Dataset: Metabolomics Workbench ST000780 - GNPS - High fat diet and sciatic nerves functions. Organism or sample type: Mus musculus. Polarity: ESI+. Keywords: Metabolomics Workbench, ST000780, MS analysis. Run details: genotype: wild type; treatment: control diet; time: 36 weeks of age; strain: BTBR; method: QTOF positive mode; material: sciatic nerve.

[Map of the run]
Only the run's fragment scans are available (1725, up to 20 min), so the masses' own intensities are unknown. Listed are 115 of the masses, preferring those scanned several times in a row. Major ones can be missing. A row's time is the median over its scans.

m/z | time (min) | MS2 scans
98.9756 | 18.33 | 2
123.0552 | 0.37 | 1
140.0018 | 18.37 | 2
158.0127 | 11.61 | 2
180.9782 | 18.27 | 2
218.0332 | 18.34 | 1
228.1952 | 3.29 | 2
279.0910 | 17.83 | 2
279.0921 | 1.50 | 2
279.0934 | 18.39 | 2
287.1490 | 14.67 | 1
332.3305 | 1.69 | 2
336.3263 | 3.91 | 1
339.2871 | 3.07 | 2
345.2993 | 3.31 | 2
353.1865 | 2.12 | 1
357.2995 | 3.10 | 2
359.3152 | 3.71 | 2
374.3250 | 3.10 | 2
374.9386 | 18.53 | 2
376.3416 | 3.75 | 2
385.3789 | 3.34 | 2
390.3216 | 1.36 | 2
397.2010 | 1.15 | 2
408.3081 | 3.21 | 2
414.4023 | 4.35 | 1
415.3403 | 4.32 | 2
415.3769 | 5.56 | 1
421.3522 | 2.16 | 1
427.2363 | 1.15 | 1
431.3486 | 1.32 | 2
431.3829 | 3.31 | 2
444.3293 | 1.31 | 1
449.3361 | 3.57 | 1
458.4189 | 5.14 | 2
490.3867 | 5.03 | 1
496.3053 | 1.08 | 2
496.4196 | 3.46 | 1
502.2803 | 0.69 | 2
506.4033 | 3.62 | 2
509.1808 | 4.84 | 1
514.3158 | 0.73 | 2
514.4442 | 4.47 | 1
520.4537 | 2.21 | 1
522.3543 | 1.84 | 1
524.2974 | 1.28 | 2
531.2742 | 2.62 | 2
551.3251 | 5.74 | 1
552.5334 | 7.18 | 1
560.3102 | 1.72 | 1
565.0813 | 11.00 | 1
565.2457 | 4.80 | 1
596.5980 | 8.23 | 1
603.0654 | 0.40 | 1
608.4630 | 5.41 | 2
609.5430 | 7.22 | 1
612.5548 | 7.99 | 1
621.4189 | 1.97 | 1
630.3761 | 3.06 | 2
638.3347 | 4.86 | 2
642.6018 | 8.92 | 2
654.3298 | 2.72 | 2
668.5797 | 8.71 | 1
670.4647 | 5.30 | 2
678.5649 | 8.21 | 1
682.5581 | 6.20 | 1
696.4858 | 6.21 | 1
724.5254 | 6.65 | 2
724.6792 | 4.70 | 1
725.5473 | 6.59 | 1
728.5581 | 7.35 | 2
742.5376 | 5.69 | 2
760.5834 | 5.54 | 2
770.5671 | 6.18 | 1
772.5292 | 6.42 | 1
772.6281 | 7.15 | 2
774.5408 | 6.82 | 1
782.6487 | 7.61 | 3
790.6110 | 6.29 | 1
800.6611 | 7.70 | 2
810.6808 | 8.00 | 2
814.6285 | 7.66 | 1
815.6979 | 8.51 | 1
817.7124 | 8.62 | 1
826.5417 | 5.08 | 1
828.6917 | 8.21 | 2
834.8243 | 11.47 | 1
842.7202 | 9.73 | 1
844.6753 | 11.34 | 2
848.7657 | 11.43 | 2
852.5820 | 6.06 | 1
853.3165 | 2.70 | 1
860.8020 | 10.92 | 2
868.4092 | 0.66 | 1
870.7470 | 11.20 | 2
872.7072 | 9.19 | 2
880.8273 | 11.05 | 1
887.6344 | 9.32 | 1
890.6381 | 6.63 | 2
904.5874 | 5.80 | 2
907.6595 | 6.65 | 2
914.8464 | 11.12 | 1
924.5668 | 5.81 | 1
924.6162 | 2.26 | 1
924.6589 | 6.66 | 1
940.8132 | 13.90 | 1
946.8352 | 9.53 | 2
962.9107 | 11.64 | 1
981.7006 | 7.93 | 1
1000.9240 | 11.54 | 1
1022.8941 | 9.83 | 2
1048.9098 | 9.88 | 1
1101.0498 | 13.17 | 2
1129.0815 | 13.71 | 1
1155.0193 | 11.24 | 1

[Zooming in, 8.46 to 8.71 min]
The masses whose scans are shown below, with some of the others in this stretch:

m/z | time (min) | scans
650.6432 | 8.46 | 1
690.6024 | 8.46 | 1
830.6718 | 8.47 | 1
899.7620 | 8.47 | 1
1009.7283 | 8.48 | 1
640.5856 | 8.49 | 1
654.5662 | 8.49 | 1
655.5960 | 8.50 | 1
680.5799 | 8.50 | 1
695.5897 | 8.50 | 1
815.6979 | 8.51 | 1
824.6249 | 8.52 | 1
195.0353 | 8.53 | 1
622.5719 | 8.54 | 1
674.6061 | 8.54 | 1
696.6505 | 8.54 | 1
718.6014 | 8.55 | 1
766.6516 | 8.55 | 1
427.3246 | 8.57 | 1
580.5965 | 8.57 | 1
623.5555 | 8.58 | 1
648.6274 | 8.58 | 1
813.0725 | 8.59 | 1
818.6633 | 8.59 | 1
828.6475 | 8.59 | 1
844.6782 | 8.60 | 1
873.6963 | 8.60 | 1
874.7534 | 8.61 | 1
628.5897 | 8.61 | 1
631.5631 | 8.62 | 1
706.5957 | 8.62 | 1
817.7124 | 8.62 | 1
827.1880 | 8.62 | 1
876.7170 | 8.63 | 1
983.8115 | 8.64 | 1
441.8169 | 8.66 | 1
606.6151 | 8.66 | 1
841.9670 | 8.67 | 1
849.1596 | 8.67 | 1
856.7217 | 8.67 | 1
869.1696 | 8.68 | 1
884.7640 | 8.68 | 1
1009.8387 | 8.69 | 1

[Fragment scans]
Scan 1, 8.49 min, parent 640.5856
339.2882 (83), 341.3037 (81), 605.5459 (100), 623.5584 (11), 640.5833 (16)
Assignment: Lipid: DG 18:0_18:1 (C39H74O5, [M+NH4]+). Chain lengths come from the fragments; sn-positions and double-bond positions are open.
Peak formulas, by exact mass:
640.5833 C39H78NO5+ precursor
623.5584 C39H75O5+ loss of NH3
605.5459 C39H73O4+ loss of H2O + NH3
341.3037 C21H41O3+
339.2882 C21H39O3+

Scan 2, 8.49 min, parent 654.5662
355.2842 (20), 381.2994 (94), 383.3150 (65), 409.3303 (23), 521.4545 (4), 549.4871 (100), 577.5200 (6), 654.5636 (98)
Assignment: [M+NH4]+ of TG 36:1, C39H72O6 (rule-based lipid annotation). Sum composition; the individual chains are not resolved.
Peak formulas, by exact mass:
654.5636 C39H76NO6+ precursor
577.5200 C37H69O4+ loss of C2H7NO2
549.4871 C35H65O4+ loss of C4H11NO2
521.4545 C33H61O4+ loss of C6H15NO2
409.3303 C25H45O4+
383.3150 C23H43O4+
381.2994 C23H41O4+
355.2842 C21H39O4+

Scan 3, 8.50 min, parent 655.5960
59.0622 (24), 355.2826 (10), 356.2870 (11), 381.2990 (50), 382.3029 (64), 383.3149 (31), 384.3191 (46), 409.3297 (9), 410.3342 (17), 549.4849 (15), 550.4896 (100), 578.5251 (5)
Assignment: Composition C42H80NaO3+; not identified further. This ion alone may not settle the call. Much of the strong signal is not assigned to this ion.

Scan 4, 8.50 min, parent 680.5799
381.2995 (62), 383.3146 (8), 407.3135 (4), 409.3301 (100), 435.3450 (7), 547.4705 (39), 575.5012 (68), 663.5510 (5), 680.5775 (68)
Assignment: triacylglycerol; TG 38:2; C41H74O6; [M+NH4]+.
Peak formulas, by exact mass:
680.5775 C41H78NO6+ precursor
663.5510 C41H75O6+ loss of NH3
575.5012 C37H67O4+ loss of C4H11NO2
547.4705 C35H63O4+ loss of C6H15NO2
435.3450 C27H47O4+
409.3301 C25H45O4+
407.3135 C25H43O4+
383.3146 C23H43O4+
381.2995 C23H41O4+

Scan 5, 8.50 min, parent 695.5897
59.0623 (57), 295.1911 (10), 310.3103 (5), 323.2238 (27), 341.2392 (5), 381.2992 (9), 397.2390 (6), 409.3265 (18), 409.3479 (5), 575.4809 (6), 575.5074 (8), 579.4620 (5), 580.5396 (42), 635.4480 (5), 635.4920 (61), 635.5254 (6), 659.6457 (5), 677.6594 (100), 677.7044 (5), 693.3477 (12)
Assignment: Composition C41H79N2O6+; not identified further. This ion alone may not settle the call.

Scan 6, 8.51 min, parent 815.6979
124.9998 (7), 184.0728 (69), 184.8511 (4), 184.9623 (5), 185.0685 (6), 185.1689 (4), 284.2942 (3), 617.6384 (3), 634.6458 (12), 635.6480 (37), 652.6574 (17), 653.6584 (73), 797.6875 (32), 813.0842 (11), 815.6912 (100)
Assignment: sphingomyelin; SM 42:1;O2; C47H95N2O6P; [M+H]+. Sum composition; the individual chains are not resolved.
Peak formulas, by exact mass:
815.6912 C47H96N2O6P+ precursor
797.6875 C47H94N2O5P+ loss of H2O
617.6384 C41H81N2O+ loss of C6H15O5P
284.2942 C18H38NO+
185.0685 C4H14N2O4P+
184.0728 C5H15NO4P+
124.9998 C2H6O4P+

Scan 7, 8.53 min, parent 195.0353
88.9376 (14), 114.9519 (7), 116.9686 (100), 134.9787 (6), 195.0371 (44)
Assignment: Reads as inorganic or metal-containing ion.

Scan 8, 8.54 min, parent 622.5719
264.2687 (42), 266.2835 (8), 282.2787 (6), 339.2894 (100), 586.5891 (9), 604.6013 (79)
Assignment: Composition C39H76NO4+; not identified further. Likely class: Glycerolipids.
Peak formulas, by exact mass:
339.2894 C21H39O3+
282.2787 C18H36NO+
266.2835 C18H36N+
264.2687 C18H34N+

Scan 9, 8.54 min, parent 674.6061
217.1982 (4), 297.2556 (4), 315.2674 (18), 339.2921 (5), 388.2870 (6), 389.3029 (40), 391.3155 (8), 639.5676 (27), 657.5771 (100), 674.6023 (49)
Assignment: Best ion formula, uncertain: C43H80NO4+.
Peak formulas, by exact mass:
674.6023 C43H80NO4+ precursor
657.5771 C43H77O4+ loss of NH3
639.5676 C43H75O3+ loss of H2O + NH3
389.3029 C25H41O3+
315.2674 C22H35O+
297.2556 C22H33+

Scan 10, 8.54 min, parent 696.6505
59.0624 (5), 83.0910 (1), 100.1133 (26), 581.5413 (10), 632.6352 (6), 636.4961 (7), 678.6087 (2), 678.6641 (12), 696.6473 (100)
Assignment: Composition C43H86NO5+; not identified further. This scan alone may not settle the call.
Peak formulas, by exact mass:
696.6473 C43H86NO5+ precursor
632.6352 C42H82NO2+ loss of CH2O2 + H2O
100.1133 C6H14N+
Chance of each structure for C43H85NO5 [M+H]+:
12% CC(C)CCC(COC(=O)CCCCCCCC(CCCCCCCC(=O)OCC(CCC(C)C)C(C)C)OCCCCN(C)C)C(C)C
88% not listed

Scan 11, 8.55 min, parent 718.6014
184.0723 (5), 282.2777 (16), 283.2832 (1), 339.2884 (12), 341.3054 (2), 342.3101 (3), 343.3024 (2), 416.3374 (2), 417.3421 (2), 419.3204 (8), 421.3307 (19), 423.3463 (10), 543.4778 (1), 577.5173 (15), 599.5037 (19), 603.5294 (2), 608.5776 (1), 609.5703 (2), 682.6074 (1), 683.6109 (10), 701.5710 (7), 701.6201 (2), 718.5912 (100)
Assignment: Best ion formula, uncertain: C44H80NO6+.
Peak formulas, by exact mass:
718.5912 C44H80NO6+ precursor
701.5710 C44H77O6+ loss of NH3
608.5776 C42H74NO+ loss of C2H6O5
603.5294 C39H71O4+ loss of C5H9NO2
599.5037 C39H67O4+ loss of C5H13NO2
577.5173 C37H69O4+ loss of C7H11NO2
543.4778 C36H63O3+ loss of C8H17NO3
423.3463 C26H47O4+
421.3307 C26H45O4+
416.3374 C23H46NO5+
343.3024 C24H39O+
341.3054 C21H41O3+
339.2884 C21H39O3+
282.2777 C18H36NO+

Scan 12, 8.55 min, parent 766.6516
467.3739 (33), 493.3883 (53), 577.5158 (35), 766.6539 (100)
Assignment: Best ion formula, uncertain: C46H88NO7+.
Peak formulas, by exact mass:
766.6539 C46H88NO7+ precursor
577.5158 C37H69O4+ loss of C9H19NO3
493.3883 C30H53O5+
467.3739 C28H51O5+

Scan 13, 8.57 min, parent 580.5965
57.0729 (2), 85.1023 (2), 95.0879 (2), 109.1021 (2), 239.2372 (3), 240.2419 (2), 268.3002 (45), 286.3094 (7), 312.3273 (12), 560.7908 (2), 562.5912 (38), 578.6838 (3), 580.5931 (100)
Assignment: Likely formula C38H77NO2 ([M+H]+, ion C38H78NO2+).
Peak formulas, by exact mass:
562.5912 C38H76NO+ loss of H2O
312.3273 C20H42NO+
286.3094 C18H40NO+
268.3002 C18H38N+
239.2372 C16H31O+
109.1021 C8H13+
85.1023 C6H13+
Chance of each structure for C38H77NO2 [M+H]+:
29% N-[(2S,3R)-3-hydroxyoctadecan-2-yl]icosanamide, CCCCCCCCCCCCCCCCCCCC(=O)NC(C)C(O)CCCCCCCCCCCCCCC
10% N-(1-hydroxyoctadecan-2-yl)icosanamide, CCCCCCCCCCCCCCCCCCCC(=O)NC(CO)CCCCCCCCCCCCCCCC
61% not listed

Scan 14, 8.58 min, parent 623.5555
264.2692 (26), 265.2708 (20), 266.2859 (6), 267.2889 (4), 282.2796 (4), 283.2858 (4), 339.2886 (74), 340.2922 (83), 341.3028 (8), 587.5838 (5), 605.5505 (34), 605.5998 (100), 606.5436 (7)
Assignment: Composition C39H75O5+; not identified further. This scan alone may not settle the call. Much of the strong signal is not assigned to this ion.

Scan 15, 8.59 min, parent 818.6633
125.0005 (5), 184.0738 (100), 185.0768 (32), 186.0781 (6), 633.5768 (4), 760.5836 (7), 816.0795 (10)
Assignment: PC 38:0, C46H92NO8P, [M+H]+; phosphatidylcholine by its class-specific fragments.
Peak formulas, by exact mass:
760.5836 C42H83NO8P+ loss of C4H10
633.5768 C41H77O4+
184.0738 C5H15NO4P+
125.0005 C2H6O4P+

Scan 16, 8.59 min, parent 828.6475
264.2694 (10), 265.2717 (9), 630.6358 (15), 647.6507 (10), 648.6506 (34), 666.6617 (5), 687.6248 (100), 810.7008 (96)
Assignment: [M+H]+ of PE 42:2, C47H90NO8P (rule-based lipid annotation). Sum composition; the individual chains are not resolved.
Peak formulas, by exact mass:
687.6248 C45H83O4+ loss of C2H8NO4P
264.2694 C18H34N+

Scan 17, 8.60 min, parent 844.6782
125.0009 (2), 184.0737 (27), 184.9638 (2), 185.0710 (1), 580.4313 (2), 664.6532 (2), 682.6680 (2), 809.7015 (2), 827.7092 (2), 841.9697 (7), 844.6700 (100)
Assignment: PC 40:1, C48H94NO8P, [M+H]+; phosphatidylcholine by its class-specific fragments.
Peak formulas, by exact mass:
844.6700 C48H95NO8P+ precursor
580.4313 C30H63NO7P+
184.0737 C5H15NO4P+
125.0009 C2H6O4P+

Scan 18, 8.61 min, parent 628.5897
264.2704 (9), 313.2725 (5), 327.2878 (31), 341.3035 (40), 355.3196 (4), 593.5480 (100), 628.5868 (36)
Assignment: Likely formula C38H74O5 ([M+NH4]+, ion C38H78NO5+). Likely class: Glycerolipids.
Peak formulas, by exact mass:
628.5868 C38H78NO5+ precursor
593.5480 C38H73O4+ loss of H2O + NH3
355.3196 C22H43O3+
341.3035 C21H41O3+
327.2878 C20H39O3+
313.2725 C19H37O3+
264.2704 C18H34N+

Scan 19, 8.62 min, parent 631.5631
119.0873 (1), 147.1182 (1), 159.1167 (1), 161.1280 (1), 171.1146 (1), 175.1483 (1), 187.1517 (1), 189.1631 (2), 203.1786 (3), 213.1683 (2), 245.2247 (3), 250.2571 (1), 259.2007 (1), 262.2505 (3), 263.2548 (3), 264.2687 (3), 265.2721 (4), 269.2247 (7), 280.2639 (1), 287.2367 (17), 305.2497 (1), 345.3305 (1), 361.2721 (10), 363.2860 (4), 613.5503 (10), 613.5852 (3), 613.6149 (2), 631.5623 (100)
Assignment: Best ion formula, uncertain: C41H75O4+. This ion alone may not settle the call.
Peak formulas, by exact mass:
631.5623 C41H75O4+ precursor
613.5503 C41H73O3+ loss of H2O
361.2721 C23H37O3+
305.2497 C20H33O2+
287.2367 C20H31O+
269.2247 C20H29+
245.2247 C18H29+
203.1786 C15H23+
189.1631 C14H21+
175.1483 C13H19+
159.1167 C12H15+

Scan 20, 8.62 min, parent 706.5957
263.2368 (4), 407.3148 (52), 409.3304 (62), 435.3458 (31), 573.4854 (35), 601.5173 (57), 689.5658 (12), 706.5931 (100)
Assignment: triacylglycerol; TG 40:3; C43H76O6; [M+NH4]+. Only the total of carbons and double bonds is known.
Peak formulas, by exact mass:
706.5931 C43H80NO6+ precursor
689.5658 C43H77O6+ loss of NH3
601.5173 C39H69O4+ loss of C4H11NO2
573.4854 C37H65O4+ loss of C6H15NO2
435.3458 C27H47O4+
409.3304 C25H45O4+
407.3148 C25H43O4+
263.2368 C18H31O+

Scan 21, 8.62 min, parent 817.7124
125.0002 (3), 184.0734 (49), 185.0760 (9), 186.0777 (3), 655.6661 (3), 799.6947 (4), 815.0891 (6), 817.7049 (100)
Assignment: [M+H]+ of SM 42:0;O2, C47H97N2O6P (rule-based lipid annotation).
Peak formulas, by exact mass:
184.0734 C5H15NO4P+
125.0002 C2H6O4P+

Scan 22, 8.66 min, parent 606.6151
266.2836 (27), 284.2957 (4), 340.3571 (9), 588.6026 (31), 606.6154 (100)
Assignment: Composition C40H80NO2+; not identified further. Likely class: Sphingolipids.
Peak formulas, by exact mass:
606.6154 C40H80NO2+ precursor
340.3571 C22H46NO+
284.2957 C18H38NO+
266.2836 C18H36N+
Chance of each structure for C40H79NO2 [M+H]+:
43% N-[(E,2S,3R)-3-hydroxyoctadec-4-en-2-yl]docosanamide, CCCCCCCCCCCCCC=CC(O)C(C)NC(=O)CCCCCCCCCCCCCCCCCCCCC
3% CCCCCCCCCCCCCC=CC(O)CCNC(=O)CCCCCCCCCCCCCCCCCCCCC (in silico)
3% CCCCCCCCCCCCCC=CCC(CO)NC(=O)CCCCCCCCCCCCCCCCCCCCC (in silico)
51% not listed

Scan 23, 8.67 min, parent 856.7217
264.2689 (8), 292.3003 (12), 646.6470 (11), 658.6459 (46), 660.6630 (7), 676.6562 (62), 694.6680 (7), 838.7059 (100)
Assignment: A weak lead: HexCer 44:1;O3, C50H97NO9, [M+H]+.
Peak formulas, by exact mass:
838.7059 C50H96NO8+ loss of H2O
694.6680 C44H88NO4+ loss of C6H10O5
676.6562 C44H86NO3+ loss of C6H12O6
660.6630 C44H86NO2+ loss of C6H12O7
658.6459 C44H84NO2+ loss of C6H14O7
646.6470 C43H84NO2+
292.3003 C20H38N+
264.2689 C18H34N+

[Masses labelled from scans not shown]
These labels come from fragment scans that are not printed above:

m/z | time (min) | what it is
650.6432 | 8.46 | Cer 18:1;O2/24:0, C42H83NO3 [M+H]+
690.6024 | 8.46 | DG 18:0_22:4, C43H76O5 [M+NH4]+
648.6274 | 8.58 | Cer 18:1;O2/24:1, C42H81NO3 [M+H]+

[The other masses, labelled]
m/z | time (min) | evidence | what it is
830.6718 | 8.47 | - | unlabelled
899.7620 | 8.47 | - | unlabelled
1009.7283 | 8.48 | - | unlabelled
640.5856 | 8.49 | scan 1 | DG 18:0_18:1, C39H74O5 [M+NH4]+
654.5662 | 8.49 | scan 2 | TG 36:1, C39H72O6 [M+NH4]+
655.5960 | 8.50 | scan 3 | probably C42H80NaO3+ (the spectrum may be mixed)
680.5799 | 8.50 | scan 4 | TG 38:2, C41H74O6 [M+NH4]+
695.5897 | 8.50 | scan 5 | probably C41H79N2O6+
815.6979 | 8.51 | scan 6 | SM 42:1;O2, C47H95N2O6P [M+H]+
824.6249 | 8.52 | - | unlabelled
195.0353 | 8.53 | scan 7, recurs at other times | probably an inorganic or metal-containing ion (perhaps background, or a peak's tail)
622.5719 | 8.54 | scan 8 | C39H76NO4+
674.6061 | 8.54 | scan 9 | tentatively C43H80NO4+
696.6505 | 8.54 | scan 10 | probably C43H86NO5+
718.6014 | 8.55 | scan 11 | tentatively C44H80NO6+
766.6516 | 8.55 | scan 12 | tentatively C46H88NO7+
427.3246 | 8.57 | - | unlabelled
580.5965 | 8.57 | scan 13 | probably C38H77NO2 [M+H]+
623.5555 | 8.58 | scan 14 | probably C39H75O5+ (the spectrum may be mixed)
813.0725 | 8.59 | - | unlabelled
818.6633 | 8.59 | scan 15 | PC 38:0, C46H92NO8P [M+H]+
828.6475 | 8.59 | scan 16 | PE 42:2, C47H90NO8P [M+H]+
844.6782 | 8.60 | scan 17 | PC 40:1, C48H94NO8P [M+H]+
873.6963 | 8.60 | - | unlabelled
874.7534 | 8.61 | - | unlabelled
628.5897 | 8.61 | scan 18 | probably C38H74O5 [M+NH4]+
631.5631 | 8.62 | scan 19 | tentatively C41H75O4+
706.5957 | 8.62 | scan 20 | TG 40:3, C43H76O6 [M+NH4]+
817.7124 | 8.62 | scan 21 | SM 42:0;O2, C47H97N2O6P [M+H]+
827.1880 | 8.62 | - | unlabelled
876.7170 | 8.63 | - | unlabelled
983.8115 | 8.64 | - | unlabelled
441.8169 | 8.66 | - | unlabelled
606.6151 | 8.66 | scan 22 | C40H80NO2+
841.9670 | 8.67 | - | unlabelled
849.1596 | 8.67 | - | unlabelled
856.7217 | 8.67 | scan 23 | tentatively HexCer 44:1;O3, C50H97NO9 [M+H]+
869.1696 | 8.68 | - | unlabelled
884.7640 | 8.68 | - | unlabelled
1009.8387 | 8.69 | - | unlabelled